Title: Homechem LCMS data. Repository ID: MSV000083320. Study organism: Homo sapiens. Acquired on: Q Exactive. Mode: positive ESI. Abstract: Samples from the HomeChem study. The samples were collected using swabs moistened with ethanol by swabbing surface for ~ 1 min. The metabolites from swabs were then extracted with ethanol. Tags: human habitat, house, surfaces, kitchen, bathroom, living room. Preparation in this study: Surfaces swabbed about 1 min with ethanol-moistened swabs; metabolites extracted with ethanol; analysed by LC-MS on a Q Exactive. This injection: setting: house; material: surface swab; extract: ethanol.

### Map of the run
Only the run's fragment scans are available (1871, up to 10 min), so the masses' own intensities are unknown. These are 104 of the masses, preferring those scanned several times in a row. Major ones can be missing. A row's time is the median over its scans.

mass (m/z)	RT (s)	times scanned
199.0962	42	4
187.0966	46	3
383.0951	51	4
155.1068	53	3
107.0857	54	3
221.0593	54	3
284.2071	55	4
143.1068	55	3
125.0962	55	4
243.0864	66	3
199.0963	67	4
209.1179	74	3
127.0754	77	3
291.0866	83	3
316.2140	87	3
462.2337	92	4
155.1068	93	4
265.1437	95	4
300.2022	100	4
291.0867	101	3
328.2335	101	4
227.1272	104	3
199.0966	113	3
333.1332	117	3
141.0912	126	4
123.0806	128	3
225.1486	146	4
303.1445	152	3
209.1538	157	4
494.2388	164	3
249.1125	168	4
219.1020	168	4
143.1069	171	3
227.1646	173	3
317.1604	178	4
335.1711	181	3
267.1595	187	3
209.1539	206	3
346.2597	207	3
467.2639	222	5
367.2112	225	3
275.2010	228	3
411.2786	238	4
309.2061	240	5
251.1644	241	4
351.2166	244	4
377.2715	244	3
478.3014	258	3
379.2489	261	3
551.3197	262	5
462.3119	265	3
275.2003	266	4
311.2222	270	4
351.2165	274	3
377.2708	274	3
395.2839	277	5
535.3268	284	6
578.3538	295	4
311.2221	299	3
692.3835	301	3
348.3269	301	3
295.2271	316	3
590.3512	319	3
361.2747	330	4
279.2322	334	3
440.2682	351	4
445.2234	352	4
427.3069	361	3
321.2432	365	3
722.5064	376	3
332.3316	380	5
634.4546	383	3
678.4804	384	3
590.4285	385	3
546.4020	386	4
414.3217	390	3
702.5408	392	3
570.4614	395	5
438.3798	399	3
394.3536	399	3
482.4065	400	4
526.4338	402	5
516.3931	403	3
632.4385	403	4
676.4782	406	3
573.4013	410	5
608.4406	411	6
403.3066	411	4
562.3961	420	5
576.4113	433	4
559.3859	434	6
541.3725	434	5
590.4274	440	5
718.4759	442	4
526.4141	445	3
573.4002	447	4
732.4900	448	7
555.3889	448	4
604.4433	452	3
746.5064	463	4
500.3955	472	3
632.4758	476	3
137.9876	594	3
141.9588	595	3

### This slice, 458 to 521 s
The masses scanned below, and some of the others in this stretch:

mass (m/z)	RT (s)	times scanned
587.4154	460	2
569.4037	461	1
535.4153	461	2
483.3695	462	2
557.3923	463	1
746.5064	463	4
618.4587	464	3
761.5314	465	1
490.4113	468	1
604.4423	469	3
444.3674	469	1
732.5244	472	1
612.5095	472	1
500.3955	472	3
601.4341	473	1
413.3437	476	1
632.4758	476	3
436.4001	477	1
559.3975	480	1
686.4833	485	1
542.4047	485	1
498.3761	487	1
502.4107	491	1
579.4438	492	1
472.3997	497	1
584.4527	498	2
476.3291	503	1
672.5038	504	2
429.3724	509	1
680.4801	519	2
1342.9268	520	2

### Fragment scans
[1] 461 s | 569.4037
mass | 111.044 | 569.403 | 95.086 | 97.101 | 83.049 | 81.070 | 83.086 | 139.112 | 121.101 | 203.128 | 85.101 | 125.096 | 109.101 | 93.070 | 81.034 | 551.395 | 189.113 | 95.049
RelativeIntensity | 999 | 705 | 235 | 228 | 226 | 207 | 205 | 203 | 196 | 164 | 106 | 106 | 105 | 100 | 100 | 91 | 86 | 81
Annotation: Formula candidates: C32H57O8+ 0.69; C30H58NaO8+ 0.20. If right, neutral C32H56O8, [M+H]+. If C32H57O8+: fragment formulas: 551.395 C32H55O7+, 203.128 C10H19O4+, 189.113 C9H17O4+, 139.112 C9H15O+, 111.044 C6H7O2+, 109.101 C8H13+, 97.101 C7H13+, 95.086 C7H11+, 95.049 C6H7O+, 93.070 C7H9+, 85.101 C6H13+, 83.086 C6H11+, 83.049 C5H7O+, 81.070 C6H9+, 81.034 C5H5O+.

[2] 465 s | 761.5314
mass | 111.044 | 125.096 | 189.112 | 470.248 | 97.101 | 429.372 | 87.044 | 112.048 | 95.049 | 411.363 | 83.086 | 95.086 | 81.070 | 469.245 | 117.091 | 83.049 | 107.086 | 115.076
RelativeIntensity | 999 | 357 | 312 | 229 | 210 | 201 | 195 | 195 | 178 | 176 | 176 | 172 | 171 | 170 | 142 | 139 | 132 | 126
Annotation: Fragments with one fitting formula: 117.091 C6H13O2+, 115.076 C6H11O2+, 111.044 C6H7O2+, 107.086 C8H11+, 97.101 C7H13+, 95.086 C7H11+, 95.049 C6H7O+, 87.044 C4H7O2+, 83.086 C6H11+, 83.049 C5H7O+, 81.070 C6H9+.

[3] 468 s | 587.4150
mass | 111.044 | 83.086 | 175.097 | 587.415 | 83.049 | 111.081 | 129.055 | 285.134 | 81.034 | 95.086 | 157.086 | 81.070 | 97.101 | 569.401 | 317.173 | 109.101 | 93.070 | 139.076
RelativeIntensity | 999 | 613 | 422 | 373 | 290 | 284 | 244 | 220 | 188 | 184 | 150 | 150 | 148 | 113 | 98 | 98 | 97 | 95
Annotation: Tentative composition C32H59O9+. This ion alone may not settle the call. (p = 0.69).
Assigned peaks:
- 81.034 = C5H5O+
- 81.070 = C6H9+
- 83.049 = C5H7O+
- 83.086 = C6H11+
- 93.070 = C7H9+
- 95.086 = C7H11+
- 97.101 = C7H13+
- 109.101 = C8H13+
- 111.044 = C6H7O2+
- 111.081 = C7H11O+
- 129.055 = C6H9O3+
- 139.076 = C8H11O2+
- 157.086 = C8H13O3+
- 175.097 = C8H15O4+
- 285.134 = C14H21O6+
- 587.415 = C32H59O9+ precursor

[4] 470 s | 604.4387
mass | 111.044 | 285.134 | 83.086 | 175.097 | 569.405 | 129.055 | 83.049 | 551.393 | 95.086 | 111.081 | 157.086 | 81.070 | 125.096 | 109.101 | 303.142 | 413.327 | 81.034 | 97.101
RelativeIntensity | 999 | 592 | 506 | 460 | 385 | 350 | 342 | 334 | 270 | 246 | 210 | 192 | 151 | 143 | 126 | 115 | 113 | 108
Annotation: Tentative composition C30H63NNaO9+. This ion alone may not settle the call. (p = 0.55).
Assigned peaks:
- 81.034 = C5H5O+
- 81.070 = C6H9+
- 83.049 = C5H7O+
- 83.086 = C6H11+
- 95.086 = C7H11+
- 97.101 = C7H13+
- 109.101 = C8H13+
- 111.044 = C6H7O2+
- 111.081 = C7H11O+
- 129.055 = C6H9O3+
- 157.086 = C8H13O3+
- 175.097 = C8H15O4+
- 285.134 = C14H21O6+
- 303.142 = C12H24NaO7+

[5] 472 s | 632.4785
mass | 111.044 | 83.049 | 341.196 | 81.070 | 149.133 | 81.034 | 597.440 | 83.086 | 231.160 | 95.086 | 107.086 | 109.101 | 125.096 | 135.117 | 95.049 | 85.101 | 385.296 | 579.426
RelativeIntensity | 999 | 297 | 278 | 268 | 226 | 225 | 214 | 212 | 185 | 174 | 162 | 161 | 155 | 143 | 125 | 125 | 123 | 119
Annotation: Precursor loses H2O + NH3 to 597.440. Fragments with one fitting formula: 149.133 C11H17+, 135.117 C10H15+, 111.044 C6H7O2+, 109.101 C8H13+, 107.086 C8H11+, 95.086 C7H11+, 95.049 C6H7O+, 85.101 C6H13+, 83.086 C6H11+, 83.049 C5H7O+, 81.070 C6H9+, 81.034 C5H5O+.

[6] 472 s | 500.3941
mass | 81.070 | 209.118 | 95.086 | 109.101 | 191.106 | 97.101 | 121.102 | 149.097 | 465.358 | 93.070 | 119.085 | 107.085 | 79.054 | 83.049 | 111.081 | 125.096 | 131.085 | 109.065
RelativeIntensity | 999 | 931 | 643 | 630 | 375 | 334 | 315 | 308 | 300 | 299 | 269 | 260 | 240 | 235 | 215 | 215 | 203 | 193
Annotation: Likely formula C28H50O6 ([M+NH4]+, ion C28H54NO6+). (p = 0.74).
Assigned peaks:
- 79.054 = C6H7+
- 81.070 = C6H9+
- 83.049 = C5H7O+
- 93.070 = C7H9+
- 95.086 = C7H11+
- 97.101 = C7H13+
- 107.085 = C8H11+
- 109.065 = C7H9O+
- 109.101 = C8H13+
- 111.081 = C7H11O+
- 119.085 = C9H11+
- 131.085 = C10H11+
- 209.118 = C12H17O3+
- 465.358 = C28H49O5+ loss of H2O + NH3

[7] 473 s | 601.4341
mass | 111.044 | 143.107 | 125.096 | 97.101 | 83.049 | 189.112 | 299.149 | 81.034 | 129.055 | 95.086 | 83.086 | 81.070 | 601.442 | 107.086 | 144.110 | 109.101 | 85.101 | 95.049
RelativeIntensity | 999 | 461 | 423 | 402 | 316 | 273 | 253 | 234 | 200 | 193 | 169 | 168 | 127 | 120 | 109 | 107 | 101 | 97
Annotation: Fragments with one fitting formula: 143.107 C8H15O2+, 129.055 C6H9O3+, 111.044 C6H7O2+, 109.101 C8H13+, 107.086 C8H11+, 97.101 C7H13+, 95.086 C7H11+, 95.049 C6H7O+, 85.101 C6H13+, 83.086 C6H11+, 83.049 C5H7O+, 81.070 C6H9+, 81.034 C5H5O+. Formula candidates: C34H57N4O5+ 0.14; C32H62N2O6P+ 0.09.

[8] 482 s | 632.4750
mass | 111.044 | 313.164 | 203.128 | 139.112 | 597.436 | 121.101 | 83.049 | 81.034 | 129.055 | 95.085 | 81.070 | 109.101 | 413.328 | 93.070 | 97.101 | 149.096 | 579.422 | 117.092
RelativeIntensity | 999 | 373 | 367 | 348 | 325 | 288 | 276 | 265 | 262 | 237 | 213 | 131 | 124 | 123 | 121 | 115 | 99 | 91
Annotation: Tentative composition C34H66NO9+.
Assigned peaks:
- 81.034 = C5H5O+
- 81.070 = C6H9+
- 83.049 = C5H7O+
- 93.070 = C7H9+
- 95.085 = C7H11+
- 97.101 = C7H13+
- 109.101 = C8H13+
- 111.044 = C6H7O2+
- 117.092 = C6H13O2+
- 129.055 = C6H9O3+
- 139.112 = C9H15O+
- 203.128 = C10H19O4+
- 313.164 = C16H25O6+
- 413.328 = C24H45O5+
- 597.436 = C34H61O8+ loss of H2O + NH3

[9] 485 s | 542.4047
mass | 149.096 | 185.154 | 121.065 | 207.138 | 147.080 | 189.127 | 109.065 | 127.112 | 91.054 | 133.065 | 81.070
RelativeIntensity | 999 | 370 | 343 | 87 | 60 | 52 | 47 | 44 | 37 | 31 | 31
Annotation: Formula candidates: C30H56NO7+ 0.61. If C30H56NO7+: peaks explained: 207.138 C13H19O2+, 189.127 C13H17O+, 185.154 C11H21O2+, 147.080 C10H11O+, 127.112 C8H15O+, 121.065 C8H9O+, 109.065 C7H9O+.

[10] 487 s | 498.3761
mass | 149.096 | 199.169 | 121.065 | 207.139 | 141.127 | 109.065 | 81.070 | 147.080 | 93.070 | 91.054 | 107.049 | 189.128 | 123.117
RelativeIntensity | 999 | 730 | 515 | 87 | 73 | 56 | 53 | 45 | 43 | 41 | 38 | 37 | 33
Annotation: Fragments with one fitting formula: 141.127 C9H17O+, 121.065 C8H9O+, 109.065 C7H9O+, 81.070 C6H9+.

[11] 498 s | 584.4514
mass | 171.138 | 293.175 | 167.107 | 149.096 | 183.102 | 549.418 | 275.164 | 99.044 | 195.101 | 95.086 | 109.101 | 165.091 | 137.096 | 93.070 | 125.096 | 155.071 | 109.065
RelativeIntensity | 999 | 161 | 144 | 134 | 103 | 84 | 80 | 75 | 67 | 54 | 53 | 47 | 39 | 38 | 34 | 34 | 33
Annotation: Tentative composition C33H62NO7+. This ion alone may not settle the call. (p = 0.55).
Assigned peaks:
- 95.086 = C7H11+
- 99.044 = C5H7O2+
- 109.101 = C8H13+
- 165.091 = C10H13O2+
- 167.107 = C10H15O2+
- 171.138 = C10H19O2+
- 183.102 = C10H15O3+
- 195.101 = C11H15O3+
- 275.164 = C17H23O3+
- 293.175 = C17H25O4+
- 549.418 = C33H57O6+ loss of H2O + NH3

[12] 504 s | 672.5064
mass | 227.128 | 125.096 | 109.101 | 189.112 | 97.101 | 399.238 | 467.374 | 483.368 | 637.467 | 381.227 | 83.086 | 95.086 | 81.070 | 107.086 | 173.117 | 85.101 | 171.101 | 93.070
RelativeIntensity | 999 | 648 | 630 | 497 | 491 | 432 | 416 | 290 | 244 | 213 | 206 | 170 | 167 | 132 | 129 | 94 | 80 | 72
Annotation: Tentative composition C37H70NO9+.
Assigned peaks:
- 81.070 = C6H9+
- 83.086 = C6H11+
- 85.101 = C6H13+
- 93.070 = C7H9+
- 95.086 = C7H11+
- 97.101 = C7H13+
- 107.086 = C8H11+
- 109.101 = C8H13+
- 171.101 = C9H15O3+
- 173.117 = C9H17O3+
- 189.112 = C9H17O4+
- 227.128 = C12H19O4+
- 399.238 = C21H35O7+
- 467.374 = C28H51O5+
- 483.368 = C28H51O6+ loss of C9H19NO3
- 637.467 = C37H65O8+ loss of H2O + NH3

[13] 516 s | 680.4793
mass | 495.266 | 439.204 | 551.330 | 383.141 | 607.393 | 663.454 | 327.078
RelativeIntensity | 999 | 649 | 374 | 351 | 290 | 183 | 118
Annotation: Likely Tris(2,4-di-tert-butylphenyl)phosphate, CC(C)(C)c1ccc(OP(=O)(Oc2ccc(C(C)(C)C)cc2C(C)(C)C)Oc2ccc(C(C)(C)C)cc2C(C)(C)C)c(C(C)(C)C)c1 (C42H63O4P, [M+NH4]+). (p = 0.84). Likely class: Organic phosphoric acids and derivatives.
Assigned peaks:
- 327.078 = C18H16O4P+
- 383.141 = C22H24O4P+
- 439.204 = C26H32O4P+
- 495.266 = C30H40O4P+ loss of C12H27N
- 551.330 = C34H48O4P+ loss of C8H19N
- 607.393 = C38H56O4P+ loss of C4H11N
- 663.454 = C42H64O4P+ loss of NH3
Structure candidates for C42H63O4P [M+NH4]+, most likely first:
- 0.84 Tris(2,4-di-tert-butylphenyl)phosphate, CC(C)(C)c1ccc(OP(=O)(Oc2ccc(C(C)(C)C)cc2C(C)(C)C)Oc2ccc(C(C)(C)C)cc2C(C)(C)C)c(C(C)(C)C)c1
- 0.16 none of these

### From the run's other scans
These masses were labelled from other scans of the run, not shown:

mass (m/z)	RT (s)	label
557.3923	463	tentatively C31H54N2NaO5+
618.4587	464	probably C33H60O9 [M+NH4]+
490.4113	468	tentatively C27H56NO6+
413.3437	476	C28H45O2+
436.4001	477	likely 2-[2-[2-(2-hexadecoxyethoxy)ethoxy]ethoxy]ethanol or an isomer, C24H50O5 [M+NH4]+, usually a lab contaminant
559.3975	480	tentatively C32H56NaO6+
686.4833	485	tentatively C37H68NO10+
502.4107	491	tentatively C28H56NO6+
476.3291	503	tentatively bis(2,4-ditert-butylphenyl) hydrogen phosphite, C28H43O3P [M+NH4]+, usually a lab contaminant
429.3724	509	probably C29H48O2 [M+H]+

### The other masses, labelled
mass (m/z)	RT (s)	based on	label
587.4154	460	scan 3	tentatively C32H59O9+
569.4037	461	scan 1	not assigned
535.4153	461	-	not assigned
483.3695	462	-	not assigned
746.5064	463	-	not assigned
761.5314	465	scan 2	not assigned
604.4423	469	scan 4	tentatively C30H63NNaO9+
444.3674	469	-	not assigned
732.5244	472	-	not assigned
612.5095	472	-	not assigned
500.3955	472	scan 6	probably C28H50O6 [M+NH4]+
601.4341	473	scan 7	not assigned
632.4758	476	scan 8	tentatively C34H66NO9+
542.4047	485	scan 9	not assigned
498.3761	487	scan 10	not assigned
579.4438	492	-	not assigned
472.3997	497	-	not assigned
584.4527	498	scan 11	tentatively C33H62NO7+
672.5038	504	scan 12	tentatively C37H70NO9+
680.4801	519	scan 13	likely Tris(2,4-di-tert-butylphenyl)phosphate, C42H63O4P [M+NH4]+, usually a lab contaminant
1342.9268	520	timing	probably [2M+NH4]+ of the molecule that gives 680.4801 (likely Tris(2,4-di-tert-butylphenyl)phosphate), usually a lab contaminant

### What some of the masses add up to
- At 519 s, 2 masses probably come from one molecule, likely Tris(2,4-di-tert-butylphenyl)phosphate (C42H63O4P), usually a lab contaminant: 680.4801 [M+NH4]+ and 1342.9268 [2M+NH4]+.